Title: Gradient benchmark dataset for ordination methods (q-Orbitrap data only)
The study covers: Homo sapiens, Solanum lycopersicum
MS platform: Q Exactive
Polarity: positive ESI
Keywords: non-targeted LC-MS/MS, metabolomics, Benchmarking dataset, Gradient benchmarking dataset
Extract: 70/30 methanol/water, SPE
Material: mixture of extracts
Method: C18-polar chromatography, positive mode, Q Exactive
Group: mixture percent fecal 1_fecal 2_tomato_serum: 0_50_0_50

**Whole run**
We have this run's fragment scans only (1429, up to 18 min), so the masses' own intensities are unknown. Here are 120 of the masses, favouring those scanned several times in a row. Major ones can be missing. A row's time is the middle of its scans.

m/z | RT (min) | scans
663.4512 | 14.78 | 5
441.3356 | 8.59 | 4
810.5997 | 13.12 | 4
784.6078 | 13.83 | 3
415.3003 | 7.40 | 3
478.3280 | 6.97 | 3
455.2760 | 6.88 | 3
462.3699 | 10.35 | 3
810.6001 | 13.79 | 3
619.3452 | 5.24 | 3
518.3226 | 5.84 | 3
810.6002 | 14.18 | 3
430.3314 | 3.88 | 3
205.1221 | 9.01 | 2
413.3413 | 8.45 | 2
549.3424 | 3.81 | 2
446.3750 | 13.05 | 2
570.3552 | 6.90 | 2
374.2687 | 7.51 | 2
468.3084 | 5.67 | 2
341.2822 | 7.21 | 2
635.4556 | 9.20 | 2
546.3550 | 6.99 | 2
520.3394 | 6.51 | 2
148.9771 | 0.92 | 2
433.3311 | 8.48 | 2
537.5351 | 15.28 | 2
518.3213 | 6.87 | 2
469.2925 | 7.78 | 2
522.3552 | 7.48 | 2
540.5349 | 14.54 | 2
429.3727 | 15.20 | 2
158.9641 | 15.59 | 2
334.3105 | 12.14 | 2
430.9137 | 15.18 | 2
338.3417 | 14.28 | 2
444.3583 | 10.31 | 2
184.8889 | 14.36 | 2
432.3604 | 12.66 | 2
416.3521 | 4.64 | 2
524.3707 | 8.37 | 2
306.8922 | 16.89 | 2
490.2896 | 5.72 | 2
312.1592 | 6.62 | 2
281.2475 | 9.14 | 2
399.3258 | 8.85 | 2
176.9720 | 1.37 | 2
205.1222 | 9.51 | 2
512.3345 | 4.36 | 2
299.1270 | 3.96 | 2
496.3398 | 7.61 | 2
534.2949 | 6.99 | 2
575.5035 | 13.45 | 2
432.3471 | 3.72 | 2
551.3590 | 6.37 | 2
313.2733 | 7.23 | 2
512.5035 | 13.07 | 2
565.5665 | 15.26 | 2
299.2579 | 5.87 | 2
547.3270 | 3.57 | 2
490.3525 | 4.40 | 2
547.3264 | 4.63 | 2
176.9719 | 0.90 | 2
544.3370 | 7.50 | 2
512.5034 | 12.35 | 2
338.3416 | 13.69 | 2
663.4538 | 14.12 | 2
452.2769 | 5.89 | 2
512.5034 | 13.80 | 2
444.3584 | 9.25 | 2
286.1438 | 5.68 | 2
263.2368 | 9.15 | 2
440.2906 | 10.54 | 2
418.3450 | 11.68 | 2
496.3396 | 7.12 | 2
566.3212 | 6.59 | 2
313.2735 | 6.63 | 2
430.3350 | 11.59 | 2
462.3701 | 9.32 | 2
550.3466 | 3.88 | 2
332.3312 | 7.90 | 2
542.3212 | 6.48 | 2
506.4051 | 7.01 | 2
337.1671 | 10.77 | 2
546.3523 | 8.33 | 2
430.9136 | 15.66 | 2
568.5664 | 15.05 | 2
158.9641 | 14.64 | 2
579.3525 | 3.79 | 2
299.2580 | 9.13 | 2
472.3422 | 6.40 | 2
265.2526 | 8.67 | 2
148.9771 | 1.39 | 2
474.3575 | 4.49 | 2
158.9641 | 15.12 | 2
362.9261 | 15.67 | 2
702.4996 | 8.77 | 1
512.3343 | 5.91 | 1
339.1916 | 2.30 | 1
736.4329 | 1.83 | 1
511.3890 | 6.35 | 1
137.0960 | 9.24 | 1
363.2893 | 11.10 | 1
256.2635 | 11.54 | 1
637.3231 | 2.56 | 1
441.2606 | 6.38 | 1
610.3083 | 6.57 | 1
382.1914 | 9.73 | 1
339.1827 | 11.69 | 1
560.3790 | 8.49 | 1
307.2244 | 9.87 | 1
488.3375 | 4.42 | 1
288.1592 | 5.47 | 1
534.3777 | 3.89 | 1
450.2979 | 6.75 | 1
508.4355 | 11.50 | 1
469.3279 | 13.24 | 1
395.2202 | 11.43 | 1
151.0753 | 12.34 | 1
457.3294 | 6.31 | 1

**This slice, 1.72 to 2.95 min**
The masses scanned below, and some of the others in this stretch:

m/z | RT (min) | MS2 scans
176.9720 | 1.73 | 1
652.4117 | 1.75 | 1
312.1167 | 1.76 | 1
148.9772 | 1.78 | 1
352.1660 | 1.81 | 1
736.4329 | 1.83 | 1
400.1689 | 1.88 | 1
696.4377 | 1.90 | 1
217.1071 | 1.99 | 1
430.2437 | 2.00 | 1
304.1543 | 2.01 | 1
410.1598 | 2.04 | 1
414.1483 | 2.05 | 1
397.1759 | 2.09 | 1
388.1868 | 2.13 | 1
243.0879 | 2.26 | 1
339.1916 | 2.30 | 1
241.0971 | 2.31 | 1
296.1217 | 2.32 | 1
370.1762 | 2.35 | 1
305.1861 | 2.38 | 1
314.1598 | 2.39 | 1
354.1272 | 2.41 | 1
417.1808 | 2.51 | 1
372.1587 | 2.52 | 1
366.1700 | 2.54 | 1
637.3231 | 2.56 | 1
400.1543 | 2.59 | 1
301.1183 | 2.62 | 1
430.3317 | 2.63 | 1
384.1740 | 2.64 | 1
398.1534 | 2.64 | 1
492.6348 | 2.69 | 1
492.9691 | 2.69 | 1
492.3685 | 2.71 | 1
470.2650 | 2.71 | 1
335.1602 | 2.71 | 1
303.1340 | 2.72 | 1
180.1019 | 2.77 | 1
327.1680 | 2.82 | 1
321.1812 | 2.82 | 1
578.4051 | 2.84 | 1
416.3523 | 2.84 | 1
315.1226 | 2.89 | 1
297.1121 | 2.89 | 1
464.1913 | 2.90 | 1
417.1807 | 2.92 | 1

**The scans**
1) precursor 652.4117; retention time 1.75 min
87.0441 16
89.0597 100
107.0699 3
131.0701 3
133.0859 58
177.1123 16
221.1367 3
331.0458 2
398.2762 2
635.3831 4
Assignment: C28H58O15, [M+NH4]+: HO-PEG14-OH or an isomer (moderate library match). O(CCOCCOCCO)CCOCCOCCOCCOCCOCCOCCOCCOCCOCCOCCO.
Annotated peaks:
- 177.1123 = C8H17O4+
- 133.0859 = C6H13O3+
- 131.0701 = C6H11O3+
- 89.0597 = C4H9O2+
- 87.0441 = C4H7O2+

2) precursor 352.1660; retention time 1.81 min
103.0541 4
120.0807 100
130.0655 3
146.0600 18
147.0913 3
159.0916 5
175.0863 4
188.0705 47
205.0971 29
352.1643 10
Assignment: Neutral formula C20H21N3O3 ([M+H]+); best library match H-phe-trp-oh, SMILES NC(Cc1ccccc1)C(=O)NC(Cc1c[nH]c2ccccc12)C(=O)O. Class: Organic acids and derivatives > Carboxylic acids and derivatives.
Annotated peaks:
- 352.1643 = C20H22N3O3+ precursor
- 205.0971 = C11H13N2O2+ from *NC(Cc1c[nH]c2ccccc12)C(=O)O
- 188.0705 = C11H10NO2+ from *C(Cc1c[nH]c2ccccc12)C(=O)O
- 175.0863 = C10H11N2O+ loss of C10H11NO2
- 159.0916 = C10H11N2+ tryptophan immonium
- 146.0600 = C9H8NO+
- 130.0655 = C9H8N+ indolylmethyl (quinolinium)
- 120.0807 = C8H10N+ phenylalanine immonium
- 103.0541 = C8H7+

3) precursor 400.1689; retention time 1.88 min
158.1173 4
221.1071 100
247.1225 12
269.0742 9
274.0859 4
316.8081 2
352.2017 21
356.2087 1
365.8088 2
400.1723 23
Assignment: [M+H]+, C21H25N3O3S, [O-][S+]1c2ccccc2N=C(N2CCN(CCOCCO)CC2)c2ccccc21, Quetiapine Sulfoxide [level 2].
Annotated peaks:
- 400.1723 = C21H26N3O3S+ precursor
- 352.2017 = C21H26N3O2+ loss of OS
- 269.0742 = C15H13N2OS+ loss of C6H13NO2
- 247.1225 = C17H15N2+ loss of C4H11NO3S
- 221.1071 = C15H13N2+ loss of C6H13NO3S
- 158.1173 = C8H16NO2+

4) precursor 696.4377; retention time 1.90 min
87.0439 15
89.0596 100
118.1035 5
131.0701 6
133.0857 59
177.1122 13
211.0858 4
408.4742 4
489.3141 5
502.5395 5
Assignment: [M+NH4]+ of C30H62O16: HO-PEG15-OH, OCCOCCOCCOCCOCCOCCOCCOCCOCCOCCOCCOCCOCCOCCOCCO, or an isomer much like it. Estimated probability 0.91. Likely class: Organooxygen compounds.
Possible structures for C30H62O16 [M+NH4]+ (probability):
- 0.44 HO-PEG15-OH, OCCOCCOCCOCCOCCOCCOCCOCCOCCOCCOCCOCCOCCOCCOCCO
- 0.56 something else
Annotated peaks:
- 177.1122 = C8H17O4+
- 133.0857 = C6H13O3+
- 131.0701 = C6H11O3+
- 89.0596 = C4H9O2+
- 87.0439 = C4H7O2+

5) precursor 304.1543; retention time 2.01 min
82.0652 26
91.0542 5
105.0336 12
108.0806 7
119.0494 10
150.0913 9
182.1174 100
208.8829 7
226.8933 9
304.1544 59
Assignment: Neutral formula C17H21NO4 ([M+H]+); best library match Cocaine, SMILES COC(=O)C1C(OC(=O)c2ccccc2)CC2CCC1N2C.
Annotated peaks:
- 304.1544 = C17H22NO4+ precursor
- 182.1174 = C10H16NO2+ from *C1CC2CCC(C1C(=O)OC)N2C
- 150.0913 = C9H12NO+ loss of C8H10O3
- 119.0494 = C8H7O+ loss of C9H15NO3
- 108.0806 = C7H10N+ loss of C10H12O4
- 105.0336 = C7H5O+ benzoyl
- 91.0542 = C7H7+
- 82.0652 = C5H8N+

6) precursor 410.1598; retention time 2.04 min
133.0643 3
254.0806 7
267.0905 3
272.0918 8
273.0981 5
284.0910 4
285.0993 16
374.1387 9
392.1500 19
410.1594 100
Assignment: C23H24NO6+; most likely C23H23NO6 as [M+H]+. No structure assigned. Estimated probability 0.93.
Annotated peaks:
- 410.1594 = C23H24NO6+ precursor
- 392.1500 = C23H22NO5+ loss of H2O
- 374.1387 = C23H20NO4+ loss of 2 H2O
- 285.0993 = C16H15NO4+•
- 284.0910 = C16H14NO4+ loss of C7H10O2
- 272.0918 = C15H14NO4+ loss of C8H10O2
- 254.0806 = C15H12NO3+ loss of C8H12O3
- 133.0643 = C9H9O+

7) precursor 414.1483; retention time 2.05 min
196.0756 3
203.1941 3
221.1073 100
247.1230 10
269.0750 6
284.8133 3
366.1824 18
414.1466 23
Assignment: C21H24N3O4S+; most likely C21H23N3O4S as [M+H]+. No structure assigned. Estimated probability 0.97. Likely class: Benzothiazepines.
Possible structures for C21H23N3O4S [M+H]+ (probability):
- 0.20 O=C(O)COCCN1CCN(C2=Nc3ccccc3S(=O)c3ccccc32)CC1 (in silico)
- 0.80 something else
Annotated peaks:
- 414.1466 = C21H24N3O4S+ precursor
- 269.0750 = C15H13N2OS+ loss of C6H11NO3
- 247.1230 = C17H15N2+ loss of C4H9NO4S
- 221.1073 = C15H13N2+ loss of C6H11NO4S

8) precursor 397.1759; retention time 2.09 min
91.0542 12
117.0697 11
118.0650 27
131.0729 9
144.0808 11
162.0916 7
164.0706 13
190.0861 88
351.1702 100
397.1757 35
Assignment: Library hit: Benazeprilat; C22H24N2O5; [M+H]+; O=C(O)CN1C(=O)C(NC(CCc2ccccc2)C(=O)O)CCc2ccccc21. No standard was run, so an isomer is possible. (Carboxylic acids and derivatives).
Annotated peaks:
- 397.1757 = C22H25N2O5+ precursor
- 351.1702 = C21H23N2O3+ loss of CH2O2
- 190.0861 = C11H12NO2+
- 164.0706 = C9H10NO2+
- 162.0916 = C10H12NO+
- 144.0808 = C10H10N+
- 118.0650 = C8H8N+
- 117.0697 = C9H9+
- 91.0542 = C7H7+ benzyl/tropylium

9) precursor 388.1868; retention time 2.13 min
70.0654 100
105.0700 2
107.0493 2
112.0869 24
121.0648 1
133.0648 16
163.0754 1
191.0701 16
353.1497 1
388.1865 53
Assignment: Ion formula probably C20H26N3O5+. This ion alone may not settle the call. Estimated probability 0.66.
Annotated peaks:
- 388.1865 = C20H26N3O5+ precursor
- 191.0701 = C11H11O3+ loss of C9H15N3O2
- 133.0648 = C9H9O+
- 112.0869 = C5H10N3+
- 70.0654 = C4H8N+

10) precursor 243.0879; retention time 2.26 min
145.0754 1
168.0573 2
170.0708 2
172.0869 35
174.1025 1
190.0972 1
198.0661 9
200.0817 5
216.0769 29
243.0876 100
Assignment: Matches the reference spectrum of lumichrome. Formula C12H10N4O2, ion [M+H]+, structure Cc1cc2nc3[nH]c(=O)[nH]c(=O)c3nc2cc1C.
Annotated peaks:
- 243.0876 = C12H11N4O2+ precursor
- 216.0769 = C11H10N3O2+ loss of HCN
- 200.0817 = C11H10N3O+ loss of HNCO
- 198.0661 = C11H8N3O+ loss of CH3NO
- 172.0869 = C10H10N3+ loss of C2HNO2
- 170.0708 = C10H8N3+ loss of C2H3NO2
- 145.0754 = C9H9N2+ loss of C3H2N2O2

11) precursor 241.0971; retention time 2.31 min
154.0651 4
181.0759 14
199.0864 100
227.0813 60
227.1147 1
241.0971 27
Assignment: C14H13N2O2+; most likely C14H12N2O2 as [M+H]+. No structure assigned. Estimated probability 1.00.
Annotated peaks:
- 241.0971 = C14H13N2O2+ precursor
- 227.0813 = C13H11N2O2+ loss of CH2
- 199.0864 = C12H11N2O+ loss of C2H2O
- 181.0759 = C12H9N2+ loss of C2H4O2
- 154.0651 = C11H8N+ loss of C3H5NO2

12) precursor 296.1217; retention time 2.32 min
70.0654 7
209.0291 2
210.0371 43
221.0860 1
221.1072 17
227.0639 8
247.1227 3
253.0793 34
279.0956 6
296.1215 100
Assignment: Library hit: c1ccc2c(c1)N=C(N1CCNCC1)c1ccccc1S2; C17H17N3S; [M+H]+.
Annotated peaks:
- 296.1215 = C17H18N3S+ precursor
- 279.0956 = C17H15N2S+ loss of NH3
- 253.0793 = C15H13N2S+ loss of C2H5N
- 247.1227 = C17H15N2+ loss of H3NS
- 227.0639 = C13H11N2S+ loss of C4H7N
- 221.1072 = C15H13N2+ loss of C2H5NS
- 210.0371 = C13H8NS+ from *C1=Nc2ccccc2Sc2ccccc21
- 70.0654 = C4H8N+

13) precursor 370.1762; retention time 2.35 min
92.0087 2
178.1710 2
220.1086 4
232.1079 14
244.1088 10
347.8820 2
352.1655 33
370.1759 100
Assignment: C20H24N3O4+; most likely C20H23N3O4 as [M+H]+. No structure assigned. Estimated probability 0.84.
Annotated peaks:
- 370.1759 = C20H24N3O4+ precursor
- 352.1655 = C20H22N3O3+ loss of H2O
- 244.1088 = C13H14N3O2+ loss of C7H10O2
- 232.1079 = C12H14N3O2+ loss of C8H10O2
- 220.1086 = C11H14N3O2+ loss of C9H10O2

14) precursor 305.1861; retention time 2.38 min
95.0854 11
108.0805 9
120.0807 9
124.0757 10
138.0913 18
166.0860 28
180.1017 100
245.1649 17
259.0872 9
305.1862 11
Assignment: The ion is C17H25N2O3+. Estimated probability 0.98.
Annotated peaks:
- 305.1862 = C17H25N2O3+ precursor
- 245.1649 = C15H21N2O+ loss of C2H4O2
- 180.1017 = C10H14NO2+ loss of C7H11NO
- 166.0860 = C9H12NO2+ loss of C8H13NO
- 138.0913 = C8H12NO+ loss of C9H13NO2
- 124.0757 = C7H10NO+ loss of C10H15NO2
- 120.0807 = C8H10N+ loss of C9H15NO3
- 108.0805 = C7H10N+ loss of C10H15NO3
- 95.0854 = C7H11+

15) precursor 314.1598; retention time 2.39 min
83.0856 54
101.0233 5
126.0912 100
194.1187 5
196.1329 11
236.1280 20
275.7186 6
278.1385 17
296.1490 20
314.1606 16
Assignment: The ion is C15H24NO6+. Estimated probability 0.97. Likely class: Carboxylic acids and derivatives.
Annotated peaks:
- 314.1606 = C15H24NO6+ precursor
- 296.1490 = C15H22NO5+ loss of H2O
- 278.1385 = C15H20NO4+ loss of 2 H2O
- 236.1280 = C13H18NO3+ loss of C2H6O3
- 196.1329 = C11H18NO2+ loss of C4H6O4
- 126.0912 = C7H12NO+ loss of C8H12O5
- 101.0233 = C4H5O3+
- 83.0856 = C6H11+

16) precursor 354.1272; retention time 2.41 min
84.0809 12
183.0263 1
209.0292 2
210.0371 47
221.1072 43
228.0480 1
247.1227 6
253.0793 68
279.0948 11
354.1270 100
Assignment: C19H20N3O2S+; most likely C19H19N3O2S as [M+H]+. No structure assigned. Estimated probability 0.99. Likely class: Benzothiazepines.
Possible structures for C19H19N3O2S [M+H]+ (probability):
- 0.20 O=C(O)CN1CCN(C2=Nc3ccccc3Sc3ccccc32)CC1 (in silico)
- 0.80 something else
Annotated peaks:
- 354.1270 = C19H20N3O2S+ precursor
- 279.0948 = C17H15N2S+ loss of C2H5NO2
- 253.0793 = C15H13N2S+ loss of C4H7NO2
- 247.1227 = C17H15N2+ loss of C2H5NO2S
- 221.1072 = C15H13N2+ loss of C4H7NO2S
- 210.0371 = C13H8NS+ loss of C6H12N2O2
- 84.0809 = C5H10N+

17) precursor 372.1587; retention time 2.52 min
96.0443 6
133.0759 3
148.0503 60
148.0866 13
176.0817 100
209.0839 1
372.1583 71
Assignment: Neutral formula C19H22ClN5O ([M+H]+); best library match Trazodone, SMILES O=c1n(CCCN2CCN(c3cccc(Cl)c3)CC2)nc2ccccn12. Compound class: Organoheterocyclic compounds > Diazinanes.
Annotated peaks:
- 372.1583 = C19H23ClN5O+ precursor
- 209.0839 = C11H14ClN2+ from *CN1CCN(c2cccc(Cl)c2)CC1
- 176.0817 = C9H10N3O+ from *CCCn1nc2ccccn2c1=O
- 148.0866 = C8H10N3+
- 148.0503 = C7H6N3O+ from *Cn1nc2ccccn2c1=O
- 133.0759 = C8H9N2+
- 96.0443 = C5H6NO+

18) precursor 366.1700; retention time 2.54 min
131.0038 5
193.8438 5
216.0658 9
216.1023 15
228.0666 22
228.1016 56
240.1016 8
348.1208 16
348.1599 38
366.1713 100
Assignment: The ion is C22H24NO4+. Estimated probability 0.99.
Annotated peaks:
- 366.1713 = C22H24NO4+ precursor
- 348.1599 = C22H22NO3+ loss of H2O
- 240.1016 = C15H14NO2+ loss of C7H10O2
- 228.1016 = C14H14NO2+ loss of C8H10O2
- 216.1023 = C13H14NO2+ loss of C9H10O2
- 216.0658 = C12H10NO3+ loss of C10H14O

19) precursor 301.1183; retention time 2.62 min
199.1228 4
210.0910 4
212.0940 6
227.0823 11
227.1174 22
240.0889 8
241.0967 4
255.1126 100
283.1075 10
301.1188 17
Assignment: C16H17N2O4+; most likely C16H16N2O4 as [M+H]+. No structure assigned. Estimated probability 0.90.
Annotated peaks:
- 301.1188 = C16H17N2O4+ precursor
- 283.1075 = C16H15N2O3+ loss of H2O
- 255.1126 = C15H15N2O2+ loss of CH2O2
- 241.0967 = C14H13N2O2+ loss of C2H4O2
- 227.1174 = C14H15N2O+ loss of C2H2O3
- 227.0823 = C13H11N2O2+ loss of C3H6O2
- 210.0910 = C14H12NO+ loss of C2H5NO3
- 199.1228 = C13H15N2+ loss of C3H2O4

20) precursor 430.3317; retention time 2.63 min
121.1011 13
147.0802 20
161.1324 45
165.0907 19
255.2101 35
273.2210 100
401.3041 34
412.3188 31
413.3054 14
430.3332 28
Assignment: The ion is C27H44NO3+. Estimated probability 1.00. Likely class: Steroids and steroid derivatives.
Annotated peaks:
- 430.3332 = C27H44NO3+ precursor
- 413.3054 = C27H41O3+ loss of NH3
- 401.3041 = C26H41O3+ loss of CH3N
- 273.2210 = C19H29O+ loss of C8H15NO2
- 255.2101 = C19H27+ loss of C8H17NO3
- 165.0907 = C10H13O2+
- 161.1324 = C12H17+
- 147.0802 = C10H11O+
- 121.1011 = C9H13+

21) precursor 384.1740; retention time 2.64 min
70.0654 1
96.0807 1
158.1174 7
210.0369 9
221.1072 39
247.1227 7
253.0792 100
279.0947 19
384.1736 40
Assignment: [M+H]+ of Quetiapine (C21H25N3O2S); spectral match. OCCOCCN1CCN(C2=Nc3ccccc3Sc3ccccc32)CC1. Class: Benzothiazepines.
Annotated peaks:
- 384.1736 = C21H26N3O2S+ precursor
- 279.0947 = C17H15N2S+ loss of C4H11NO2
- 253.0792 = C15H13N2S+ loss of C6H13NO2
- 247.1227 = C17H15N2+ loss of C4H11NO2S
- 221.1072 = C15H13N2+ loss of C6H13NO2S
- 210.0369 = C13H8NS+ from *C1=Nc2ccccc2Sc2ccccc21
- 158.1174 = C8H16NO2+

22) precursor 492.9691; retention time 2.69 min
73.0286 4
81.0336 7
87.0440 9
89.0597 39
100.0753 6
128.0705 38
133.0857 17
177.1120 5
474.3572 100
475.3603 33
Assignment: By mass alone: 133.0857 C6H13O3+, 128.0705 C6H10NO2+, 100.0753 C5H10NO+, 89.0597 C4H9O2+, 87.0440 C4H7O2+, 81.0336 C5H5O+.

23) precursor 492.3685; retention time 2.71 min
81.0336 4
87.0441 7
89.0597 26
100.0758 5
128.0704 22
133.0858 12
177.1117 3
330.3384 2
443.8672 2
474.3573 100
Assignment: Ion formula probably C29H50NO5+. This ion alone may not settle the call. Estimated probability 0.79.
Annotated peaks:
- 474.3573 = C29H48NO4+ loss of H2O
- 128.0704 = C6H10NO2+
- 100.0758 = C5H10NO+
- 87.0441 = C4H7O2+
- 81.0336 = C5H5O+

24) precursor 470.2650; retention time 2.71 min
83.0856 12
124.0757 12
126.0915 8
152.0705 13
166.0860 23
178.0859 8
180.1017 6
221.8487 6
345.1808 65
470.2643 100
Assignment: Ion formula probably C26H36N3O5+. Possibly formed in the source. Estimated probability 0.80.
Annotated peaks:
- 470.2643 = C26H36N3O5+ precursor
- 345.1808 = C19H25N2O4+ loss of C7H11NO
- 180.1017 = C10H14NO2+
- 178.0859 = C10H12NO2+
- 166.0860 = C9H12NO2+
- 152.0705 = C8H10NO2+
- 126.0915 = C7H12NO+
- 124.0757 = C7H10NO+
- 83.0856 = C6H11+

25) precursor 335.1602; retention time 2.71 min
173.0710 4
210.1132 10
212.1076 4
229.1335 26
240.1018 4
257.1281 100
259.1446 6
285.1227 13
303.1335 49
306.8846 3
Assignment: C17H23N2O5+; most likely C17H22N2O5 as [M+H]+. No structure assigned. Estimated probability 0.97.
Annotated peaks:
- 303.1335 = C16H19N2O4+ loss of CH4O
- 285.1227 = C16H17N2O3+
- 259.1446 = C15H19N2O2+ loss of C2H4O3
- 257.1281 = C15H17N2O2+ loss of C2H6O3
- 229.1335 = C14H17N2O+ loss of C3H6O4
- 212.1076 = C14H14NO+ loss of C3H9NO4
- 210.1132 = C11H16NO3+ loss of C6H7NO2

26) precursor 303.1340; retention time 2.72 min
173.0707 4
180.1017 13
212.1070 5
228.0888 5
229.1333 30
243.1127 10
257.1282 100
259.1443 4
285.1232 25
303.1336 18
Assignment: The ion is C16H19N2O4+. Estimated probability 0.99.
Annotated peaks:
- 303.1336 = C16H19N2O4+ precursor
- 285.1232 = C16H17N2O3+ loss of H2O
- 257.1282 = C15H17N2O2+ loss of CH2O2
- 243.1127 = C14H15N2O2+ loss of C2H4O2
- 229.1333 = C14H17N2O+ loss of C2H2O3
- 212.1070 = C14H14NO+ loss of C2H5NO3
- 180.1017 = C10H14NO2+ loss of C6H5NO2

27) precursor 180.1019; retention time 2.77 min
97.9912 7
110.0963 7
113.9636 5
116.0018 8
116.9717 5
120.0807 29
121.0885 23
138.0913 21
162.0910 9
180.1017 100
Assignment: The ion is C10H14NO2+. Estimated probability 0.99.
Annotated peaks:
- 180.1017 = C10H14NO2+ precursor
- 162.0910 = C10H12NO+ loss of H2O
- 138.0913 = C8H12NO+ loss of C2H2O
- 121.0885 = C8H11N+•
- 120.0807 = C8H10N+ loss of C2H4O2
- 110.0963 = C7H12N+ loss of C3H2O2

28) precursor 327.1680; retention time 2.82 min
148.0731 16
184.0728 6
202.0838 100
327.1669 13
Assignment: Ion formula probably C17H24N2NaO3+. Estimated probability 0.69.
Annotated peaks:
- 327.1669 = C17H24N2NaO3+ precursor
- 202.0838 = C10H13NNaO2+ loss of C7H11NO
- 148.0731 = C7H11NNaO+ loss of C10H13NO2

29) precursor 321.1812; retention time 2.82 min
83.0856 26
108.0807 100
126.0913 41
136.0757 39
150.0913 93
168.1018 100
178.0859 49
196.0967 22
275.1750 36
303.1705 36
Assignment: C17H25N2O4+; most likely C17H24N2O4 as [M+H]+. No structure assigned. Estimated probability 0.91.
Annotated peaks:
- 303.1705 = C17H23N2O3+ loss of H2O
- 275.1750 = C16H23N2O2+ loss of CH2O2
- 196.0967 = C10H14NO3+ loss of C7H11NO
- 178.0859 = C10H12NO2+ loss of C7H13NO2
- 168.1018 = C9H14NO2+ loss of C8H11NO2
- 150.0913 = C9H12NO+ loss of C8H13NO3
- 136.0757 = C8H10NO+ loss of C9H15NO3
- 126.0913 = C7H12NO+ loss of C10H13NO3
- 108.0807 = C7H10N+
- 83.0856 = C6H11+

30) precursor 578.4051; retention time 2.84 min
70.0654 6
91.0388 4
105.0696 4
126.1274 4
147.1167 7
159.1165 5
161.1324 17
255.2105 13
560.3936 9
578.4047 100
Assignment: The ion is C33H56NO7+. Estimated probability 1.00.
Annotated peaks:
- 578.4047 = C33H56NO7+ precursor
- 560.3936 = C33H54NO6+ loss of H2O
- 255.2105 = C19H27+
- 161.1324 = C12H17+
- 159.1165 = C12H15+
- 147.1167 = C11H15+
- 126.1274 = C8H16N+
- 105.0696 = C8H9+
- 91.0388 = C3H7O3+
- 70.0654 = C4H8N+

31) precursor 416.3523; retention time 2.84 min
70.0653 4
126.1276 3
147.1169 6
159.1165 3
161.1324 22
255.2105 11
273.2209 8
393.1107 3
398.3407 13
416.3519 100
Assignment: Neutral formula C27H45NO2 ([M+H]+); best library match Tomatidine, SMILES CC1CCC2(NC1)OC1CC3C4CCC5CC(O)CCC5(C)C4CCC3(C)C1C2C. Class: Lipids and lipid-like molecules > Steroids and steroid derivatives.
Annotated peaks:
- 416.3519 = C27H46NO2+ precursor
- 398.3407 = C27H44NO+ loss of H2O
- 273.2209 = C19H29O+ loss of C8H17NO
- 255.2105 = C19H27+ loss of C8H19NO2
- 161.1324 = C12H17+
- 159.1165 = C12H15+
- 147.1169 = C11H15+
- 126.1276 = C8H16N+
- 70.0653 = C4H8N+

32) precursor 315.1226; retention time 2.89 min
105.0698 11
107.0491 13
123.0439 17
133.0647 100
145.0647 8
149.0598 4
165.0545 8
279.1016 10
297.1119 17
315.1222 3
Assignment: C18H19O5+; most likely C18H18O5 as [M+H]+. No structure assigned. Estimated probability 0.99. Likely class: Furanoid lignans.
Possible structures for C18H18O5 [M+H]+ (probability):
- 0.26 5-Hydroxyenterolactone, O=C1OCC(Cc2cccc(O)c2)C1Cc1cc(O)cc(O)c1
- 0.10 4'-Hydroxyenterolactone, O=C1OCC(Cc2ccc(O)c(O)c2)C1Cc1cccc(O)c1
- 0.08 4-Hydroxyenterolactone, O=C1OCC(Cc2cccc(O)c2)C1Cc1ccc(O)c(O)c1
- 0.04 6'-Hydroxyenterolactone, O=C1OCC(Cc2cc(O)ccc2O)C1Cc1cccc(O)c1
- 0.04 6-Hydroxyenterolactone, O=C1OCC(Cc2cccc(O)c2)C1Cc1cc(O)ccc1O
- 0.48 something else
Annotated peaks:
- 315.1222 = C18H19O5+ precursor
- 297.1119 = C18H17O4+ loss of H2O
- 279.1016 = C18H15O3+ loss of 2 H2O
- 165.0545 = C9H9O3+ loss of C9H10O2
- 145.0647 = C10H9O+ loss of C8H10O4
- 133.0647 = C9H9O+ loss of C9H10O4
- 123.0439 = C7H7O2+ loss of C11H12O3
- 107.0491 = C7H7O+
- 105.0698 = C8H9+

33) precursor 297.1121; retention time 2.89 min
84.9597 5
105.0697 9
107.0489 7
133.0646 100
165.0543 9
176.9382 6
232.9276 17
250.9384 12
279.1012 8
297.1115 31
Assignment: Appears at about the same time as scan 32, and the two masses fit one molecule, C18H18O5, as [M+H]+ there and [M+H-H2O]+ here. So this ion is probably C18H17O4+.
Annotated peaks:
- 297.1115 = C18H17O4+ precursor
- 279.1012 = C18H15O3+ loss of H2O
- 165.0543 = C9H9O3+ loss of C9H8O
- 133.0646 = C9H9O+ loss of C9H8O3
- 107.0489 = C7H7O+ loss of C11H10O3
- 105.0697 = C8H9+ loss of C10H8O4

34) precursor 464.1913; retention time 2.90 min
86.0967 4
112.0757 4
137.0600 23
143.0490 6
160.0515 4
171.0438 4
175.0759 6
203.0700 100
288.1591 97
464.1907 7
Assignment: C23H30NO9+; most likely C23H29NO9 as [M+H]+. No structure assigned. Estimated probability 0.98. Likely class: Organooxygen compounds.
Possible structures for C23H29NO9 [M+H]+ (probability):
- 0.21 COc1cc(C=CC=CC(=O)N2CCCCC2)ccc1OC1OC(C(=O)O)C(O)C(O)C1O (in silico)
- 0.03 COc1ccc(C=CC=CC(=O)N2CCCCC2)cc1OC1OC(C(=O)O)C(O)C(O)C1O (in silico)
- 0.76 something else
Annotated peaks:
- 464.1907 = C23H30NO9+ precursor
- 288.1591 = C17H22NO3+ loss of C6H8O6
- 203.0700 = C12H11O3+
- 175.0759 = C11H11O2+
- 171.0438 = C11H7O2+
- 143.0490 = C10H7O+
- 137.0600 = C8H9O2+

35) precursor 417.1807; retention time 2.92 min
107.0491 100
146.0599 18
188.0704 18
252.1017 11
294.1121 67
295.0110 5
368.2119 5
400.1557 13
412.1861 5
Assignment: Ion formula probably C25H25N2O4+. Estimated probability 0.73.
Annotated peaks:
- 294.1121 = C18H16NO3+ loss of C7H9NO
- 252.1017 = C16H14NO2+ loss of C9H11NO2
- 188.0704 = C11H10NO2+
- 146.0599 = C9H8NO+
- 107.0491 = C7H7O+

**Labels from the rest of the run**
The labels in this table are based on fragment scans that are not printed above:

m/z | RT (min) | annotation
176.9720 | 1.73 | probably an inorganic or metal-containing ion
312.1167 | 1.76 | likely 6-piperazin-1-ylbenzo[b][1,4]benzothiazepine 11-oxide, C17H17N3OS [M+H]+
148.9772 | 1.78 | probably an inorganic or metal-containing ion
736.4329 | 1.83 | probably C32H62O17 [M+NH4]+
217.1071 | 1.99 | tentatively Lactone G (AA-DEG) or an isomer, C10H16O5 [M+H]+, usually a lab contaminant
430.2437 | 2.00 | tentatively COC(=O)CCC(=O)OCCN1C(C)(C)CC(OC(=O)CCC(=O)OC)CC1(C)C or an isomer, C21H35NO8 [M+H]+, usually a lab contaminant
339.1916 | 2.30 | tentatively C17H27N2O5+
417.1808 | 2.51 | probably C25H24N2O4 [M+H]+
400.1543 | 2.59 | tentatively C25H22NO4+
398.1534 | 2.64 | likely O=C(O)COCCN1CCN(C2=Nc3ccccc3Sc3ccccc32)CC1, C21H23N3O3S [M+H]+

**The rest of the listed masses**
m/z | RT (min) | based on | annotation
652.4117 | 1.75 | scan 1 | tentatively HO-PEG14-OH or an isomer, C28H58O15 [M+NH4]+, usually a lab contaminant
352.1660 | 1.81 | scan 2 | putatively H-phe-trp-oh, C20H21N3O3 [M+H]+
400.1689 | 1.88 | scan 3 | putatively Quetiapine Sulfoxide, C21H25N3O3S [M+H]+
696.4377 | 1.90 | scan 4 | HO-PEG15-OH or an isomer, C30H62O16 [M+NH4]+, usually a lab contaminant
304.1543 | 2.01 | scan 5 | putatively Cocaine, C17H21NO4 [M+H]+
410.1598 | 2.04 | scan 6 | probably C23H23NO6 [M+H]+
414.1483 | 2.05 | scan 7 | probably C21H23N3O4S [M+H]+
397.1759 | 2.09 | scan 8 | putatively Benazeprilat, C22H24N2O5 [M+H]+
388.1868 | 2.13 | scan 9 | tentatively C20H26N3O5+
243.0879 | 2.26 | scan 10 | putatively lumichrome, C12H10N4O2 [M+H]+
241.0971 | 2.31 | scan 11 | probably C14H12N2O2 [M+H]+
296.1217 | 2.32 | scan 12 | putatively c1ccc2c(c1)N=C(N1CCNCC1)c1ccccc1S2, C17H17N3S [M+H]+
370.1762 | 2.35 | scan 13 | probably C20H23N3O4 [M+H]+
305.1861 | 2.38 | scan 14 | C17H25N2O3+
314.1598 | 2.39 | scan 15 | C15H24NO6+
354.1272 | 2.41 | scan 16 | probably C19H19N3O2S [M+H]+
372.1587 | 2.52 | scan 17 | putatively Trazodone, C19H22ClN5O [M+H]+
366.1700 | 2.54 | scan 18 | C22H24NO4+
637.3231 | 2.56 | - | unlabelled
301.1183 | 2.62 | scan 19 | probably C16H16N2O4 [M+H]+
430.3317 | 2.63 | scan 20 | C27H44NO3+
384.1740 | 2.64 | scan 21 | putatively Quetiapine, C21H25N3O2S [M+H]+
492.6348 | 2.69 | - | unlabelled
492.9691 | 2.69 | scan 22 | unlabelled
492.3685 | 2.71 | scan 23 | tentatively C29H50NO5+
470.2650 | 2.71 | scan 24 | tentatively C26H36N3O5+
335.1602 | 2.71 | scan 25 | probably C17H22N2O5 [M+H]+
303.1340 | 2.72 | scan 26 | C16H19N2O4+
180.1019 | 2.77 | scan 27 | C10H14NO2+
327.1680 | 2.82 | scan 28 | tentatively C17H24N2NaO3+
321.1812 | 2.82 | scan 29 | probably C17H24N2O4 [M+H]+
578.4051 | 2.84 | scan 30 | C33H56NO7+
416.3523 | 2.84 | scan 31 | putatively Tomatidine, C27H45NO2 [M+H]+
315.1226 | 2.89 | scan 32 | probably C18H18O5 [M+H]+
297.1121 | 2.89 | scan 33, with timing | probably [M+H-H2O]+ of the molecule that gives 315.1226 (C18H18O5)
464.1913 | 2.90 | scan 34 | probably C23H29NO9 [M+H]+
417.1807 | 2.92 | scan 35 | tentatively C25H25N2O4+

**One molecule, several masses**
- At 2.89 min, 2 masses probably come from one molecule, C18H18O5: 315.1226 [M+H]+ and 297.1121 [M+H-H2O]+.